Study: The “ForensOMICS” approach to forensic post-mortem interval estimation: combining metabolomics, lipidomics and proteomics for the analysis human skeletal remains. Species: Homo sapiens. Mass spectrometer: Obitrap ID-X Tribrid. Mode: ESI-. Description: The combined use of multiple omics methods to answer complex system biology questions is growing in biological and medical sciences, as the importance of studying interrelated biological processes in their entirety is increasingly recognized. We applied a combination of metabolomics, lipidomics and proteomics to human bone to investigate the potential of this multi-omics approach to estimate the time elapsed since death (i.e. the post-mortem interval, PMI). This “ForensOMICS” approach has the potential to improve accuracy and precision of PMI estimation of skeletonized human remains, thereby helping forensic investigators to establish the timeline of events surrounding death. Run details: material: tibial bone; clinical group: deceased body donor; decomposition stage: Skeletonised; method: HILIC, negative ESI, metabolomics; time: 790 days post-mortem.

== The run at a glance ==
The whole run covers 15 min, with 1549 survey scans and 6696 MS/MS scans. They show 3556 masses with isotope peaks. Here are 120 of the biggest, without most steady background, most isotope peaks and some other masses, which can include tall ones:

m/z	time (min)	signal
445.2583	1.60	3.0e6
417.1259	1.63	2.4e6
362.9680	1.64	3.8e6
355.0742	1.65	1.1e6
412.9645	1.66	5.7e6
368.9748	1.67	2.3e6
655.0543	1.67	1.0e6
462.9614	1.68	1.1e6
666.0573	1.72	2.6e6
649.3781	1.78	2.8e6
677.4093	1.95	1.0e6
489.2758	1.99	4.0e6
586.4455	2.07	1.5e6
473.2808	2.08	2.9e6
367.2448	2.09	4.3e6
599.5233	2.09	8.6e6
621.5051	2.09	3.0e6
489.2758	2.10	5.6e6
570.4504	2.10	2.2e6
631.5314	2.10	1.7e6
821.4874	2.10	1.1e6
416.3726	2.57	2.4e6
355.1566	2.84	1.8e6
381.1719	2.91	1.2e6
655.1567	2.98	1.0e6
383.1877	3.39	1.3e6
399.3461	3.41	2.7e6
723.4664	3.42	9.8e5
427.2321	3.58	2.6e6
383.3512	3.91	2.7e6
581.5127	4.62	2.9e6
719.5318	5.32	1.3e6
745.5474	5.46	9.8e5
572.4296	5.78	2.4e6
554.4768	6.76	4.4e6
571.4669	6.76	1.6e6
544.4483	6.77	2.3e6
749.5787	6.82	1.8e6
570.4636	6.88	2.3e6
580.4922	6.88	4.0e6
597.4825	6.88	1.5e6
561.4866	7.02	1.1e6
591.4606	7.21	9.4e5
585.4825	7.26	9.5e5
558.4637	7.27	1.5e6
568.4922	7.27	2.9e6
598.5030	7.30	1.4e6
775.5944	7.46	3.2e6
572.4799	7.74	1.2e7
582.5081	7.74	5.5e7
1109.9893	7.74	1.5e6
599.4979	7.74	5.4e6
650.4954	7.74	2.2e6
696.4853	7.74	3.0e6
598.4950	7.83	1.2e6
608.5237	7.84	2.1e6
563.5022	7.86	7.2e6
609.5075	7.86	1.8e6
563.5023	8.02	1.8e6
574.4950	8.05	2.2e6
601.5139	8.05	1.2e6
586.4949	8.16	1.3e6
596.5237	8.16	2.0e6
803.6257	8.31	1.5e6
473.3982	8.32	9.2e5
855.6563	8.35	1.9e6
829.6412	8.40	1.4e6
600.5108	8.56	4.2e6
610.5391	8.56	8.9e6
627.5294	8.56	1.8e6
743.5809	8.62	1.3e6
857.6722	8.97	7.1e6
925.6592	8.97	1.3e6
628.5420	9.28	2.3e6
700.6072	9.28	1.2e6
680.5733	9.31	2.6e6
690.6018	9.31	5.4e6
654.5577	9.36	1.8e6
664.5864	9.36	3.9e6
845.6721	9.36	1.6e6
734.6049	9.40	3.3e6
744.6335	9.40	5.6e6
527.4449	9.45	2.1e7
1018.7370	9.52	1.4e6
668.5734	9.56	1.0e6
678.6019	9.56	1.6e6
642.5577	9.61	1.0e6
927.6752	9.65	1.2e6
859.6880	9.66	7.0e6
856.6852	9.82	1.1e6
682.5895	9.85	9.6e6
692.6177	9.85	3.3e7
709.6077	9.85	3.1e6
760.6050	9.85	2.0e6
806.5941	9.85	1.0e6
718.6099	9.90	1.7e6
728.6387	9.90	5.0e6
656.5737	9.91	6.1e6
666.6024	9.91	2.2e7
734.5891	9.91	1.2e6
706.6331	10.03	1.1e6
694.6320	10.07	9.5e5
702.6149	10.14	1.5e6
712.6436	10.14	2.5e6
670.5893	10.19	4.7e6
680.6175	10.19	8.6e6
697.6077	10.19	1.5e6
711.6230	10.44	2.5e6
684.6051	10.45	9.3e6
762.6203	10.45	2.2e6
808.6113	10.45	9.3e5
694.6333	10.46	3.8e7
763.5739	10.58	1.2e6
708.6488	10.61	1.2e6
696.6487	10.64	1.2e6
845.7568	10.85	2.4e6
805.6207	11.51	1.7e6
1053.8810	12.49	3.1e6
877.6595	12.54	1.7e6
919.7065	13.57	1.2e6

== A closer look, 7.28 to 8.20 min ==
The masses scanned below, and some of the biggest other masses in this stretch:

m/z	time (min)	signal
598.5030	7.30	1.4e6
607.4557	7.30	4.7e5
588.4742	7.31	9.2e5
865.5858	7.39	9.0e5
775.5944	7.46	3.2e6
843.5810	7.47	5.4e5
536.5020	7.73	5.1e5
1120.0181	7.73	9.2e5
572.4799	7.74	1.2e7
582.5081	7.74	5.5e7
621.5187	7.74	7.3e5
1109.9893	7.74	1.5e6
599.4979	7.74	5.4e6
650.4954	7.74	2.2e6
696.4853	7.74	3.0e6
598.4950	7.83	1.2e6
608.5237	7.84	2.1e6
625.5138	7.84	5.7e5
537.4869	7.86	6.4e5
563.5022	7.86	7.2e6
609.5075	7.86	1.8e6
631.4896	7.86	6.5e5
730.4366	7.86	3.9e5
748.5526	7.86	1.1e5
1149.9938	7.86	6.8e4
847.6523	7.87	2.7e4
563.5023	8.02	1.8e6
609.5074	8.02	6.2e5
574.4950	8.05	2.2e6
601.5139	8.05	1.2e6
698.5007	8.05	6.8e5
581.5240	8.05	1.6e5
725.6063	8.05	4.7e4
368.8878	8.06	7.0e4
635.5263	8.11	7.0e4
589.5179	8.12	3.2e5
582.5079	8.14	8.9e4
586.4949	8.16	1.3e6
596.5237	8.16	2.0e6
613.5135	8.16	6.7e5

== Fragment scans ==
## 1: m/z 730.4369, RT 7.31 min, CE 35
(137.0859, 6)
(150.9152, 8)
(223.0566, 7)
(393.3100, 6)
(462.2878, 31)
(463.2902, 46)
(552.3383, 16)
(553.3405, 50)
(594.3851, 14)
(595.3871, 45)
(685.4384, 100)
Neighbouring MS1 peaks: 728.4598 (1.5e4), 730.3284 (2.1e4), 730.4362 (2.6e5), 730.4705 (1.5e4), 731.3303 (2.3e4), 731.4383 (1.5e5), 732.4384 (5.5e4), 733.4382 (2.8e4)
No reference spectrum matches. Formula candidates: C37H64NO13- 0.25.

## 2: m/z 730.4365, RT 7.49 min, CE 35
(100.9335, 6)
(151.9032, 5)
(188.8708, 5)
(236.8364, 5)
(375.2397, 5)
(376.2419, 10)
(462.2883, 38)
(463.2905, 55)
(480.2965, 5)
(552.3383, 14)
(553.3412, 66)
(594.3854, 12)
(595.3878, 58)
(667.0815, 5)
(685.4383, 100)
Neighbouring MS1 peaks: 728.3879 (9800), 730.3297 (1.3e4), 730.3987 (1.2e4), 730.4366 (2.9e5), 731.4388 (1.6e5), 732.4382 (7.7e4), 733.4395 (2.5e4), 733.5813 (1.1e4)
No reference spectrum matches. Formula candidates: C37H64NO13- 0.19.

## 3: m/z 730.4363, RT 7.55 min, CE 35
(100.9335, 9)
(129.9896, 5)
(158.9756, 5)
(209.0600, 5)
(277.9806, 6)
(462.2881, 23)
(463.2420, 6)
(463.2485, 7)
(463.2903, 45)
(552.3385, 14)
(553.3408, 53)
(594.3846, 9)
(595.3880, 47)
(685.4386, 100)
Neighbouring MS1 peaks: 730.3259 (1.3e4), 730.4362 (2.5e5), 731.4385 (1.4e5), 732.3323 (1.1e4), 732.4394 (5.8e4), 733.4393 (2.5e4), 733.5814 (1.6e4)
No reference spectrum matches. Formula candidates: C37H64NO13- 0.25.

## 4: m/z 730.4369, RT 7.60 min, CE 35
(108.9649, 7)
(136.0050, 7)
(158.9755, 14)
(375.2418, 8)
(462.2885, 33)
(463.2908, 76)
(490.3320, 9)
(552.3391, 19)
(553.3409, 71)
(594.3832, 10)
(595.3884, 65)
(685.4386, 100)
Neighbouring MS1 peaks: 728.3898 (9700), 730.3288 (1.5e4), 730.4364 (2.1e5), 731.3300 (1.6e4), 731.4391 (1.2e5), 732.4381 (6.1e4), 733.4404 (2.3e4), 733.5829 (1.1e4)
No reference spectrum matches. Formula candidates: C37H64NO13- 0.51. Under C37H64NO13-: assigned ions: 595.3884 C33H55O9-, 553.3409 C30H49O9-, 552.3391 C26H50NO11-, 490.3320 C25H48NO8-, 463.2908 C23H43O9-, 462.2885 C26H40NO6-.

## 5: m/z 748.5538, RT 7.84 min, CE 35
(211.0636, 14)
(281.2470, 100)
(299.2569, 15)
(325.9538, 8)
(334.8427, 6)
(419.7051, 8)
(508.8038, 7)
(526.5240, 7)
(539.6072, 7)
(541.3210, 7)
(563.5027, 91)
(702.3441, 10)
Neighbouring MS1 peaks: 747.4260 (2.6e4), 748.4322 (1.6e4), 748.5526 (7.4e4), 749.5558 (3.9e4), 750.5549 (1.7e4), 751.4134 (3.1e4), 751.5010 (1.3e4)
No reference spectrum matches. Formula candidates: C40H79NO9P- 0.27.

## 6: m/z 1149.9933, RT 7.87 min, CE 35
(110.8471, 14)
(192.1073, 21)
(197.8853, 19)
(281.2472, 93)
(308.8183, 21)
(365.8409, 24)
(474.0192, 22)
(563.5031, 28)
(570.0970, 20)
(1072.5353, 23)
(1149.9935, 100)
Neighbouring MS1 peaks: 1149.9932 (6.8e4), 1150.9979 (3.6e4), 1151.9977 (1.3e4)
Best ion formula, uncertain: C72H134NaO8-. This ion alone may not settle the call.

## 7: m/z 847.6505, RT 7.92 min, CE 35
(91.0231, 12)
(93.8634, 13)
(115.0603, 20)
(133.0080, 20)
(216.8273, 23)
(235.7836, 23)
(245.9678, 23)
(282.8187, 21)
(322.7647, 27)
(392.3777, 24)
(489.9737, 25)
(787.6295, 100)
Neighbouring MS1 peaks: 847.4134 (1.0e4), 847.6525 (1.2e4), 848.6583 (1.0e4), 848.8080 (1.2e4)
Best ion formula, uncertain: C46H92N2O9P-. A better scan would help confirm this.

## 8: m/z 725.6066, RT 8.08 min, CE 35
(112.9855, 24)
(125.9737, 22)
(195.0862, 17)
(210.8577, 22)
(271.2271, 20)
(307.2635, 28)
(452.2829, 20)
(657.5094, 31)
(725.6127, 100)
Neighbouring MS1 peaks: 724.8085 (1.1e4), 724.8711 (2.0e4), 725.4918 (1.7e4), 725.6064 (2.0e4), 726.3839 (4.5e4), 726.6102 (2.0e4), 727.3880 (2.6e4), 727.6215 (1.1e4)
Best ion formula, uncertain: C47H81O5-. A better scan would help confirm this.

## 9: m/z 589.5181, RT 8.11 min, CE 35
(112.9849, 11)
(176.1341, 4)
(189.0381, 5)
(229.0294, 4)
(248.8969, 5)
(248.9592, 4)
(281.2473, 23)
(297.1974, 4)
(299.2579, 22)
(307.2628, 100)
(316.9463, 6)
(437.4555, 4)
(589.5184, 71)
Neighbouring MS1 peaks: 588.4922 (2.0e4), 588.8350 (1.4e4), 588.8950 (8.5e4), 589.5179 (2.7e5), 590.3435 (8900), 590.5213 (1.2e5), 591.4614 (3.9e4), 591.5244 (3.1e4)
Ion formula C38H69O4-; adduct and structure open. A better scan would help confirm this. (p = 0.98).
Fragment ions: 589.5184 = C38H69O4- precursor; 307.2628 = C20H35O2-; 299.2579 = C18H35O3-; 281.2473 = C18H33O2-

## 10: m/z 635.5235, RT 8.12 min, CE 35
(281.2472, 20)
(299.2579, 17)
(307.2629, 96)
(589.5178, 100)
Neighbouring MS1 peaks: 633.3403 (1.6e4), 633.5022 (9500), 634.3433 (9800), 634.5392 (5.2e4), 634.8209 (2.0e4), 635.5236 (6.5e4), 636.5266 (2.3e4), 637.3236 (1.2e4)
Best ion formula, uncertain: C39H71O6-. (p = 0.86). Class: Fatty Acyls. This ion alone may not settle the call.
Fragment ions: 589.5178 = C38H69O4-; 307.2629 = C20H35O2-; 299.2579 = C18H35O3-; 281.2472 = C18H33O2-

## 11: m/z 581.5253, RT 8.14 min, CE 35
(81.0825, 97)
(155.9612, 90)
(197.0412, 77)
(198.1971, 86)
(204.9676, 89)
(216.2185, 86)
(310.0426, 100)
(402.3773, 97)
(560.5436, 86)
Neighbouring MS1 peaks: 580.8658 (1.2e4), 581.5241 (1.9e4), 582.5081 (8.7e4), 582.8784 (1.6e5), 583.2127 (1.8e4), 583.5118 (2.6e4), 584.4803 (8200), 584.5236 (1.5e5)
Best ion formula, uncertain: C35H69N2O4-. A better scan would help confirm this.

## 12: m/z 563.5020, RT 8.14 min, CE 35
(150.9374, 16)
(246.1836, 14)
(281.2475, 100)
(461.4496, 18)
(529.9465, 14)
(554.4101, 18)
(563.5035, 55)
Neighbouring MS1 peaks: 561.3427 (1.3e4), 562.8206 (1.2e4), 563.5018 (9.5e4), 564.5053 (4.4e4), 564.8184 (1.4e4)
Ion formula C36H67O4-; adduct and structure open. A better scan would help confirm this. (p = 0.97).
Fragment ions: 563.5035 = C36H67O4- precursor; 281.2475 = C18H33O2-

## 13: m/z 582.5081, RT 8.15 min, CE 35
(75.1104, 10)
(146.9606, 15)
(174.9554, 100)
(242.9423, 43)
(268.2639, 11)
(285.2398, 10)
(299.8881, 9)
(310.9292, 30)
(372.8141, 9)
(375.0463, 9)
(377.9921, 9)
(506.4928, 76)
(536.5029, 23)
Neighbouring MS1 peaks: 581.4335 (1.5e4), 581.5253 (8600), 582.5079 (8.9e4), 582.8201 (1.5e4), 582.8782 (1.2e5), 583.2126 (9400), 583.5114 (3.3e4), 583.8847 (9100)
Ion formula C35H68NO5-; adduct and structure open. Much of the strong signal is not assigned to this ion. The spectrum may be mixed.

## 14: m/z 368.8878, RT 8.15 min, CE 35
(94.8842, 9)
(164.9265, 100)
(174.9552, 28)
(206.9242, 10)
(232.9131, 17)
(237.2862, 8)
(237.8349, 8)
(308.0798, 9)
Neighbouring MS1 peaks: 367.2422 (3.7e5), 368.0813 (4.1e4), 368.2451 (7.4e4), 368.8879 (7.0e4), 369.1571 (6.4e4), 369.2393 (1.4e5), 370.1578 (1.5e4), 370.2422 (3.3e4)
Reads as inorganic or metal-containing ion. (p = 0.80) The spectrum may be mixed.

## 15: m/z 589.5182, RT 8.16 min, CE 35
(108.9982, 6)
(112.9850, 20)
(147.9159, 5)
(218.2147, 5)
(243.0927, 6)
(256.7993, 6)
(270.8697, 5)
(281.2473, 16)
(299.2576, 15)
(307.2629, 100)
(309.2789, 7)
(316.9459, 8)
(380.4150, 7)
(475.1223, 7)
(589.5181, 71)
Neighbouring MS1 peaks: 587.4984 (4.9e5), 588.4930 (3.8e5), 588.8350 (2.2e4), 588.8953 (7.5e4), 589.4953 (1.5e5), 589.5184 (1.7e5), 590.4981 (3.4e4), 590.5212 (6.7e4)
Likely formula C38H70O4 ([M-H]-, ion C38H69O4-). A better scan would help confirm this. (p = 0.93) The spectrum may be mixed.
Candidates for C38H70O4 [M-H]-, with the chance of each: 10-[(Z)-octadec-9-enoyl]oxyicos-11-enoic acid, CCCCCCCCC=CCCCCCCCC(=O)OC(C=CCCCCCCCC)CCCCCCCCC(=O)O 0.14; CCCCCCCCC=CCCCCCCCCCC(=O)OC(CC=CCCCCCCCC(=O)O)CCCCCC 0.07; Polyoxyethylene dioleate, CCCCCCCCC=CCCCCCCCC(=O)OCCOC(=O)CCCCCCCC=CCCCCCCCC 0.03; 3-octadec-9-enoyloxyicos-11-enoic acid, CCCCCCCCC=CCCCCCCCC(=O)OC(CCCCCCCC=CCCCCCCCC)CC(=O)O 0.03; none of these 0.73
Fragment ions: 589.5181 = C38H69O4- precursor; 309.2789 = C20H37O2-; 307.2629 = C20H35O2-; 299.2576 = C18H35O3-; 281.2473 = C18H33O2-

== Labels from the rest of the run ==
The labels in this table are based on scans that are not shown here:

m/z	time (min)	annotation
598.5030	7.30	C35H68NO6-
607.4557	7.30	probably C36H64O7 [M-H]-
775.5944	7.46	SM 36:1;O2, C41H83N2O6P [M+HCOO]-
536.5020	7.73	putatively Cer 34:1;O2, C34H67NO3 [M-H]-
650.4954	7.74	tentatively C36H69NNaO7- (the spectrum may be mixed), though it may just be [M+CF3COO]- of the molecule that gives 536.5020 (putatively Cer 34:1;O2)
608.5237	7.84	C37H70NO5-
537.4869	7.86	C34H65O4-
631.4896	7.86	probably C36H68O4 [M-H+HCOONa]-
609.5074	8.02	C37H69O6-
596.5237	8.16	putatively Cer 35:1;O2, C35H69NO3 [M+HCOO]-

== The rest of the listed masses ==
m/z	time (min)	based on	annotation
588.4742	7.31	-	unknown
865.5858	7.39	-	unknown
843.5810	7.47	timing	probably [M+HCOO+HCOONa]- of the molecule that gives 775.5944 (SM 36:1;O2)
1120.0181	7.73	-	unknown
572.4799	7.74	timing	probably [M+Cl]- of the molecule that gives 536.5020 (putatively Cer 34:1;O2)
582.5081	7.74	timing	probably [M+HCOO]- of the molecule that gives 536.5020 (putatively Cer 34:1;O2)
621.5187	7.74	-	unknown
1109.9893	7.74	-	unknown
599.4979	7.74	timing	probably [M+NO3]- of the molecule that gives 536.5020 (putatively Cer 34:1;O2)
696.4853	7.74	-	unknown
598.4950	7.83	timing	probably [M+Cl]- of the molecule that gives 608.5237 (C36H69NO3)
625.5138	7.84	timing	probably [M+NO3]- of the molecule that gives 608.5237 (C36H69NO3)
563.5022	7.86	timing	probably [M-H]- of the molecule that gives 631.4896 (C36H68O4)
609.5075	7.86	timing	probably [M+HCOO]- of the molecule that gives 631.4896 (C36H68O4)
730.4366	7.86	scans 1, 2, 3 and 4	unknown
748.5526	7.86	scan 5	unknown
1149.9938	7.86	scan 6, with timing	probably [2M+Na-2H]- of the molecule that gives 631.4896 (C36H68O4)
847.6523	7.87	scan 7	tentatively C46H92N2O9P-
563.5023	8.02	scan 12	probably C36H67O4-
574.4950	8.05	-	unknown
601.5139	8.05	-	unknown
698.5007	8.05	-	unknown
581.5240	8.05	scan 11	tentatively C35H69N2O4-
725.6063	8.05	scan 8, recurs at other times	tentatively C47H81O5- (perhaps background, or a peak's tail)
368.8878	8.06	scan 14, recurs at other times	probably an inorganic or metal-containing ion (perhaps background, or a peak's tail)
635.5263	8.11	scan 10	tentatively C39H71O6-
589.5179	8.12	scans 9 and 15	probably C38H70O4 [M-H]- (the spectrum may be mixed)
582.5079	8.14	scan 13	probably C35H68NO5- (the spectrum may be mixed)
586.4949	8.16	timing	probably [M+Cl]- of the molecule that gives 596.5237 (putatively Cer 35:1;O2)
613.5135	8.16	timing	probably [M+NO3]- of the molecule that gives 596.5237 (putatively Cer 35:1;O2)

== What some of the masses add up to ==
- At 7.46 min, 2 masses probably come from one molecule, SM 36:1;O2 (C41H83N2O6P): 775.5944 [M+HCOO]- and 843.5810 [M+HCOO+HCOONa]-.
- At 7.73 min, 4 masses probably come from one molecule, putatively Cer 34:1;O2 (C34H67NO3): 536.5020 [M-H]-, 582.5081 [M+HCOO]-, 572.4799 [M+Cl]- and 599.4979 [M+NO3]-.
- At 7.84 min, 3 masses probably come from one molecule, C36H69NO3: 608.5237 [M+HCOO]-, 598.4950 [M+Cl]- and 625.5138 [M+NO3]-.
- At 7.86 min, 4 masses probably come from one molecule, C36H68O4: 631.4896 [M-H+HCOONa]-, 563.5022 [M-H]-, 609.5075 [M+HCOO]- and 1149.9938 [2M+Na-2H]-.
- At 8.16 min, 3 masses probably come from one molecule, putatively Cer 35:1;O2 (C35H69NO3): 596.5237 [M+HCOO]-, 586.4949 [M+Cl]- and 613.5135 [M+NO3]-.